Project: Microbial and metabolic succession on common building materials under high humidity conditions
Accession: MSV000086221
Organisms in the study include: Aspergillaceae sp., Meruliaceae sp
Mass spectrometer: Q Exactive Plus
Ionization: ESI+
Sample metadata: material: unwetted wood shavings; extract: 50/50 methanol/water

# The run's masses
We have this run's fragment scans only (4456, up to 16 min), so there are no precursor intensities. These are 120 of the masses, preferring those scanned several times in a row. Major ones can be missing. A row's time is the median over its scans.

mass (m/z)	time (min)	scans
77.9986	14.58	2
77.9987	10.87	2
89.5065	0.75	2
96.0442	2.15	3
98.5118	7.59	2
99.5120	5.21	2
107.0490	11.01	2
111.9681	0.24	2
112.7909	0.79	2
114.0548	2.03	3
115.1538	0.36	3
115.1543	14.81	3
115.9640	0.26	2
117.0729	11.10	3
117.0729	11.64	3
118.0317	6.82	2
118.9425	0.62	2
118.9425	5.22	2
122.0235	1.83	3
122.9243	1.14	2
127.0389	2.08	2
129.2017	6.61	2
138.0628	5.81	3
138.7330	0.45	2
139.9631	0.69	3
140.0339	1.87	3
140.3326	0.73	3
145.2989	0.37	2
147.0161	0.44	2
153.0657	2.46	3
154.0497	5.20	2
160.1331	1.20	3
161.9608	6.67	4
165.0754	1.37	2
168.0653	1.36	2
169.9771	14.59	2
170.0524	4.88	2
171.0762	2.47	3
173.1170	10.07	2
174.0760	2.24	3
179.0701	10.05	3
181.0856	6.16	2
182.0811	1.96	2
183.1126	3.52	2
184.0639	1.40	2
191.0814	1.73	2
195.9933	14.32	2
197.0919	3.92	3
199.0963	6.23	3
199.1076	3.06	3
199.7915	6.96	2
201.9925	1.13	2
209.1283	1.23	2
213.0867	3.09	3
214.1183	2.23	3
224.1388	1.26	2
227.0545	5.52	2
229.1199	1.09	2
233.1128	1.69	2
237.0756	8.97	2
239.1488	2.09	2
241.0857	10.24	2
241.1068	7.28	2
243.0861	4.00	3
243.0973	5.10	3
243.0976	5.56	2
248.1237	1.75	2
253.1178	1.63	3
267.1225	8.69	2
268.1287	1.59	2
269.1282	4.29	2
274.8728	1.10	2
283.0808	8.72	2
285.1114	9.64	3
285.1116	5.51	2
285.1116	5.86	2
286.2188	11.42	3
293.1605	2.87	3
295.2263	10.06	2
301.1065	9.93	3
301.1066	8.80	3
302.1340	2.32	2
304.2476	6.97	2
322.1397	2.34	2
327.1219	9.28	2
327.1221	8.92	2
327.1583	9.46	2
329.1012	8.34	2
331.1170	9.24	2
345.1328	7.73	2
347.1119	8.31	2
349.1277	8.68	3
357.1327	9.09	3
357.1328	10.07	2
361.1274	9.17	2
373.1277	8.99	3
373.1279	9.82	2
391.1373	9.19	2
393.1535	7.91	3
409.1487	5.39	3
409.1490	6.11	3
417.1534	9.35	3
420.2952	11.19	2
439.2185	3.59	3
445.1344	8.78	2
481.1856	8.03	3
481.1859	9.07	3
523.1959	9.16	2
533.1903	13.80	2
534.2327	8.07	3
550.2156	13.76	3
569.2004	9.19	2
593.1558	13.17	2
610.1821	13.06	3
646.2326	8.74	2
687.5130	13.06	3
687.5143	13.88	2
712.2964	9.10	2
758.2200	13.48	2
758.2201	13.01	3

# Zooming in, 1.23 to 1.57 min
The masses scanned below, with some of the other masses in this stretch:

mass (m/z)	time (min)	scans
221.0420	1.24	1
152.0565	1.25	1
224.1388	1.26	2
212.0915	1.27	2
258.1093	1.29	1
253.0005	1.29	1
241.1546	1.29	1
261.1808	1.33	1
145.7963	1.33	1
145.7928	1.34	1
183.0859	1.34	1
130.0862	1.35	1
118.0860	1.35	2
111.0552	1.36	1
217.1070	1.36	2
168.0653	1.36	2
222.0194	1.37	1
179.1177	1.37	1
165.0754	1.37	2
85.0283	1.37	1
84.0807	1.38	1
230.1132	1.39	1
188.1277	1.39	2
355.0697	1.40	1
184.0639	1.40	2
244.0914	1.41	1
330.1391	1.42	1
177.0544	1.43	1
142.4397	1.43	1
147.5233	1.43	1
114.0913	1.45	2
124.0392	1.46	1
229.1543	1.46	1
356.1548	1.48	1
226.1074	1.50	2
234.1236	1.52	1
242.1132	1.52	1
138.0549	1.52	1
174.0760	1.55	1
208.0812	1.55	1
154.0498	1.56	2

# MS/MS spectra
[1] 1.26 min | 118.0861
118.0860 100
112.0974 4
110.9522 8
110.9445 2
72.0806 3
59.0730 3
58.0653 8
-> The ion is C5H12NO2+.
Peak assignments:
  58.0653 C3H8N+ loss of C2H4O2
  72.0806 C4H10N+ loss of CH2O2
  118.0860 C5H12NO2+ precursor

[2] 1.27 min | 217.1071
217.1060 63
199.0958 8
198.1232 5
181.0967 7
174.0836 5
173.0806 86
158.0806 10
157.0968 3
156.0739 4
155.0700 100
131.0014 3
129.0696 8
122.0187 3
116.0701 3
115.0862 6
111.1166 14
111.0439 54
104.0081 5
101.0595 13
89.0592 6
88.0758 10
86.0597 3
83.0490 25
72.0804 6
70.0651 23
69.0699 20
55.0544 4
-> Fragments with one fitting formula: 115.0862 C5H11N2O+, 111.1166 C8H15+, 89.0592 C4H9O2+, 88.0758 C4H10NO+, 72.0804 C4H10N+, 70.0651 C4H8N+, 69.0699 C5H9+. Commonly read as 70.0651 (proline immonium), though other structures fit.

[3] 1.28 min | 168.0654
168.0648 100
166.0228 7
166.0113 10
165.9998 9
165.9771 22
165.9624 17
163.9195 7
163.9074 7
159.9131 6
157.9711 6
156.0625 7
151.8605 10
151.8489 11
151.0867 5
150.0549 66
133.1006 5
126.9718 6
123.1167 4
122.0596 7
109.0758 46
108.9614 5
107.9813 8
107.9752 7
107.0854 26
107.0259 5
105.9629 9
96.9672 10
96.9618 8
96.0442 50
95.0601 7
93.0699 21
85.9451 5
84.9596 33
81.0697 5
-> Ion C8H10NO3+, likely [M+H]+ of C8H9NO3; structure open.

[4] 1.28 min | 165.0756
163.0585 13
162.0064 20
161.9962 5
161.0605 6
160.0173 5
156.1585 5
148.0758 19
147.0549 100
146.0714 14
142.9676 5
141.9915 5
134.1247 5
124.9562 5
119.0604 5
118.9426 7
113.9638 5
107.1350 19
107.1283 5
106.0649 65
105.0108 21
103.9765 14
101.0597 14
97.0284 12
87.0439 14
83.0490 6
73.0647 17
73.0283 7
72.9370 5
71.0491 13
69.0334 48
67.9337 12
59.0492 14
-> Ion C6H13O5+, likely [M+H]+ of C6H12O5; structure open. Much of the strong signal is not assigned to this ion.

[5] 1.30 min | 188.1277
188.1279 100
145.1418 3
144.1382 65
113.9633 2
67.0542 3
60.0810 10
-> The ion is C9H18NO3+.
Peak assignments:
  60.0810 C3H10N+
  67.0542 C5H7+
  144.1382 C8H18NO+ loss of CO2
  188.1279 C9H18NO3+ precursor

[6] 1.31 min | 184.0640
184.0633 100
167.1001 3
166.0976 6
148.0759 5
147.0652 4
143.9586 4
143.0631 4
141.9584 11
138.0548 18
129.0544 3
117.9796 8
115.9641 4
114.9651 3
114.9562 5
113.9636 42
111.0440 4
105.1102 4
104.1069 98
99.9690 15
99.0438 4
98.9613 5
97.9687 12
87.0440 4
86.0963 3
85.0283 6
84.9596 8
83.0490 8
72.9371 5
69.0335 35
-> [M+H]+ of C5H13NO4S; best candidate, uncertain: choline sulfate, C[N+](C)(C)CCOS(=O)(=O)[O-].
Peak assignments:
  69.0335 C4H5O+
  83.0490 C5H7O+
  85.0283 C4H5O2+
  104.1069 C5H14NO+ loss of SO3
  184.0633 C5H14NO4S+ precursor
Possible structures for C5H13NO4S [M+H]+ (probability):
  choline sulfate, C[N+](C)(C)CCOS(=O)(=O)[O-]: 0.67
  something else: 0.33

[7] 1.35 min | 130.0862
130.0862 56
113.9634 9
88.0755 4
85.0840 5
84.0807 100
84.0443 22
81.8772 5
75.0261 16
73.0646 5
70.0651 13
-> Ion C6H12NO2+, likely [M+H]+ of C6H11NO2; structure open.
Peak assignments:
  70.0651 C4H8N+ loss of C2H4O2
  73.0646 C4H9O+ loss of C2H3NO
  84.0443 C4H6NO+ loss of C2H6O
  84.0807 C5H10N+ loss of CH2O2
  88.0755 C4H10NO+ loss of C2H2O
  130.0862 C6H12NO2+ precursor

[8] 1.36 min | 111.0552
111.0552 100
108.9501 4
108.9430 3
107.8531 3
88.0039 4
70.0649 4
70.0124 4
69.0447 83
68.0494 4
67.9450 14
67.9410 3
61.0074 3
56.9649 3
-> Ion C5H7N2O+, likely [M+H]+ of C5H6N2O; structure open.
Peak assignments:
  68.0494 C4H6N+ loss of HNCO
  69.0447 C3H5N2+ loss of C2H2O
  111.0552 C5H7N2O+ precursor
Possible structures for C5H6N2O [M+H]+ (probability):
  1-Acetylimidazole, CC(=O)n1ccnc1: 0.44
  something else: 0.56

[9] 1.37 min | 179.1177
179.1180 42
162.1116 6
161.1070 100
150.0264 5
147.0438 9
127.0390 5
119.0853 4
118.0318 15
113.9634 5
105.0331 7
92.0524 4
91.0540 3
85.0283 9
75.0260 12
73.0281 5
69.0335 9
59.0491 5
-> Tentative composition C10H15N2O+.
Peak assignments:
  59.0491 C3H7O+
  69.0335 C4H5O+
  105.0331 C7H5O+ loss of C3H10N2
  119.0853 C9H11+ loss of CH4N2O
  161.1070 C10H13N2+ loss of H2O
  179.1180 C10H15N2O+ precursor

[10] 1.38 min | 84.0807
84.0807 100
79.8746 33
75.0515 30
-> The ion is C5H10N+. This scan alone may not settle the call.

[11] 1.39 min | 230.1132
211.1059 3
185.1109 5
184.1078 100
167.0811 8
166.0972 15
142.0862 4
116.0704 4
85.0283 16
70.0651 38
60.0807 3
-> Ion C9H16N3O4+, likely [M+H]+ of C9H15N3O4; structure open. Likely class: Carboxylic acids and derivatives.
Peak assignments:
  70.0651 C4H8N+
  85.0283 C4H5O2+
  116.0704 C5H10NO2+
  142.0862 C7H12NO2+ loss of C2H4N2O2
  166.0972 C8H12N3O+ loss of CH2O2 + H2O
  167.0811 C8H11N2O2+ loss of CH5NO2
  184.1078 C8H14N3O2+ loss of CH2O2

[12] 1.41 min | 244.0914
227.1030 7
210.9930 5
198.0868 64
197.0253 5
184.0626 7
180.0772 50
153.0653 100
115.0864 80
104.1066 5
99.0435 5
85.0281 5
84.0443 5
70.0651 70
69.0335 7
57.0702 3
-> Mass differences fit CH2O2 to 198.0868. Candidate ion formulas, none certain: C9H14N3O5+ 0.60. Top candidate: [M+H]+ of C9H13N3O5. Under C9H14N3O5+: peaks explained: 198.0868 C8H12N3O3+, 180.0772 C8H10N3O2+, 153.0653 C7H9N2O2+, 115.0864 C5H11N2O+, 99.0435 C5H7O2+, 85.0281 C4H5O2+, 84.0443 C4H6NO+, 70.0651 C4H8N+, 69.0335 C4H5O+.

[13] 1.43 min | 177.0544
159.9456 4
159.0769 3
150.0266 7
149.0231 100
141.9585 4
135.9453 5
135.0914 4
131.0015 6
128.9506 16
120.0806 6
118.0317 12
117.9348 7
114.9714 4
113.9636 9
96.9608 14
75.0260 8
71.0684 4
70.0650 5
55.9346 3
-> [M+H-H2O]+ of C10H10O4; best candidate, uncertain: Monoethyl phthalate, CCOC(=O)c1ccccc1C(=O)O.
Peak assignments:
  149.0231 C8H5O3+ loss of C2H4
Possible structures for C10H10O4 [M+H-H2O]+ (probability):
  Monoethyl phthalate, CCOC(=O)c1ccccc1C(=O)O: 0.50
  something else: 0.50

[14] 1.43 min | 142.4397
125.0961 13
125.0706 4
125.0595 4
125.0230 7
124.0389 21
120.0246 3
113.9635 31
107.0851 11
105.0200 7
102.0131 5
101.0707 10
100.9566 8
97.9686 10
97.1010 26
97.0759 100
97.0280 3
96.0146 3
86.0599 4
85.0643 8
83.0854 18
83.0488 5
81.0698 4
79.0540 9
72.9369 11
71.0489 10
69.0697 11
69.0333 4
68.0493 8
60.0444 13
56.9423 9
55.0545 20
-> Unassigned.

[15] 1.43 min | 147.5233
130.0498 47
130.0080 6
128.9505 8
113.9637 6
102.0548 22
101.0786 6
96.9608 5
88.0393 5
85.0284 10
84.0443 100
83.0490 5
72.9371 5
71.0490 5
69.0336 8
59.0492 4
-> Unassigned.

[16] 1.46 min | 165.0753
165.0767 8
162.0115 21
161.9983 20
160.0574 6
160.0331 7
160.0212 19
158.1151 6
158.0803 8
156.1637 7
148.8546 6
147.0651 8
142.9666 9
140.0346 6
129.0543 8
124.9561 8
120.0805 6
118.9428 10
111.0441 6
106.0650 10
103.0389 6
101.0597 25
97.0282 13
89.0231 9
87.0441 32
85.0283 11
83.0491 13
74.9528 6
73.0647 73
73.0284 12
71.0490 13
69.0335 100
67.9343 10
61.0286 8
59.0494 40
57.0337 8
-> Ion C6H13O5+, likely [M+H]+ of C6H12O5; structure open.
Peak assignments:
  57.0337 C3H5O+
  59.0494 C3H7O+
  61.0286 C2H5O2+
  69.0335 C4H5O+
  71.0490 C4H7O+ loss of C2H6O4
  73.0284 C3H5O2+ loss of C3H8O3
  73.0647 C4H9O+ loss of C2H4O4
  83.0491 C5H7O+
  85.0283 C4H5O2+
  87.0441 C4H7O2+ loss of C2H6O3
  89.0231 C3H5O3+ loss of C3H8O2
  97.0282 C5H5O2+
  101.0597 C5H9O2+ loss of CH2O2 + H2O
  103.0389 C4H7O3+ loss of C2H6O2
  111.0441 C6H7O2+ loss of 3 H2O
  129.0543 C6H9O3+ loss of 2 H2O
  147.0651 C6H11O4+ loss of H2O
  165.0767 C6H13O5+ precursor
Possible structures for C6H12O5 [M+H]+ (probability):
  2-o-methylxylose, COC(C=O)C(O)C(O)CO: 0.04
  3,3,4-trihydroxy-2-methoxypentanal, COC(C=O)C(O)(O)C(C)O: 0.03
  3-O-Methyl-xylose, COC(C(O)C=O)C(O)CO: 0.03
  COC(C(=O)O)C(O)C(C)O (in silico): 0.03
  something else: 0.87

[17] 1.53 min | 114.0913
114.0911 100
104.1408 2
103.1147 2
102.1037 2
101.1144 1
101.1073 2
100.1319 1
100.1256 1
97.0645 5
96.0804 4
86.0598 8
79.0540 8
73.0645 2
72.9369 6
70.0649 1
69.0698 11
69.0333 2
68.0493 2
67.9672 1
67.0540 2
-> The ion is C6H12NO+.
Peak assignments:
  67.0540 C5H7+ loss of CH5NO
  68.0493 C4H6N+ loss of C2H6O
  69.0333 C4H5O+ loss of C2H7N
  69.0698 C5H9+ loss of CH3NO
  70.0649 C4H8N+ loss of C2H4O
  73.0645 C4H9O+ loss of C2H3N
  79.0540 C6H7+ loss of H2O + NH3
  86.0598 C4H8NO+ loss of C2H4
  96.0804 C6H10N+ loss of H2O
  97.0645 C6H9O+ loss of NH3
  114.0911 C6H12NO+ precursor

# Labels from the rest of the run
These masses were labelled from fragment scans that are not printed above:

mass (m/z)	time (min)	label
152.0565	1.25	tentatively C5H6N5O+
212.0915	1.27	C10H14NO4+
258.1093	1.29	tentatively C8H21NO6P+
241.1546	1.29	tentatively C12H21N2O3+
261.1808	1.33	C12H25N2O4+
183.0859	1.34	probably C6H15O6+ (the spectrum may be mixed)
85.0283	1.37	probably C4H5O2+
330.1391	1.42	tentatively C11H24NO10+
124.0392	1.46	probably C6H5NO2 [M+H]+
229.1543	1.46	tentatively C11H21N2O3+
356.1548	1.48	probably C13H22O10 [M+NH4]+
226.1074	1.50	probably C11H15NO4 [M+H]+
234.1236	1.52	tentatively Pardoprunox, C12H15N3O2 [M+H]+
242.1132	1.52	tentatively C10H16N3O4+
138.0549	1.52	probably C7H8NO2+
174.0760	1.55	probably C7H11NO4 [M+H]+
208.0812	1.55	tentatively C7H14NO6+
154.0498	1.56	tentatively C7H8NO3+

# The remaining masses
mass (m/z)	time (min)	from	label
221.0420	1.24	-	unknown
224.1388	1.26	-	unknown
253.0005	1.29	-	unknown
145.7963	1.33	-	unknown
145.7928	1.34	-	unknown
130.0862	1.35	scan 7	probably C6H11NO2 [M+H]+
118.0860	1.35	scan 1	C5H12NO2+
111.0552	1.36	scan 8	probably C5H6N2O [M+H]+
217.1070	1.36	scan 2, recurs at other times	unknown (perhaps background, or a peak's tail)
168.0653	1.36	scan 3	probably C8H9NO3 [M+H]+
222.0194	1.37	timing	probably [M+K]+ of the molecule that gives 184.0639 (tentatively choline sulfate)
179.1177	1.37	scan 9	tentatively C10H15N2O+
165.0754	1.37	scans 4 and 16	probably C6H12O5 [M+H]+ (the spectrum may be mixed)
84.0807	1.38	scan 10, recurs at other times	probably C5H10N+ (perhaps background, or a peak's tail)
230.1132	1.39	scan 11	probably C9H15N3O4 [M+H]+
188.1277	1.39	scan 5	C9H18NO3+
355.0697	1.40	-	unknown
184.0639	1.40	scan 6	tentatively choline sulfate, C5H13NO4S [M+H]+
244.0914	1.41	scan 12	unknown
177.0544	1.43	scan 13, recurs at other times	tentatively Monoethyl phthalate, C10H10O4 [M+H-H2O]+, usually a lab contaminant (perhaps background, or a peak's tail)
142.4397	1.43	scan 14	unknown
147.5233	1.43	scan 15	unknown
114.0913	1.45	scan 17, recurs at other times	C6H12NO+ (perhaps background, or a peak's tail)

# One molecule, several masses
- At 1.40 min, 2 masses probably come from one molecule, tentatively choline sulfate (C5H13NO4S): 184.0639 [M+H]+ and 222.0194 [M+K]+.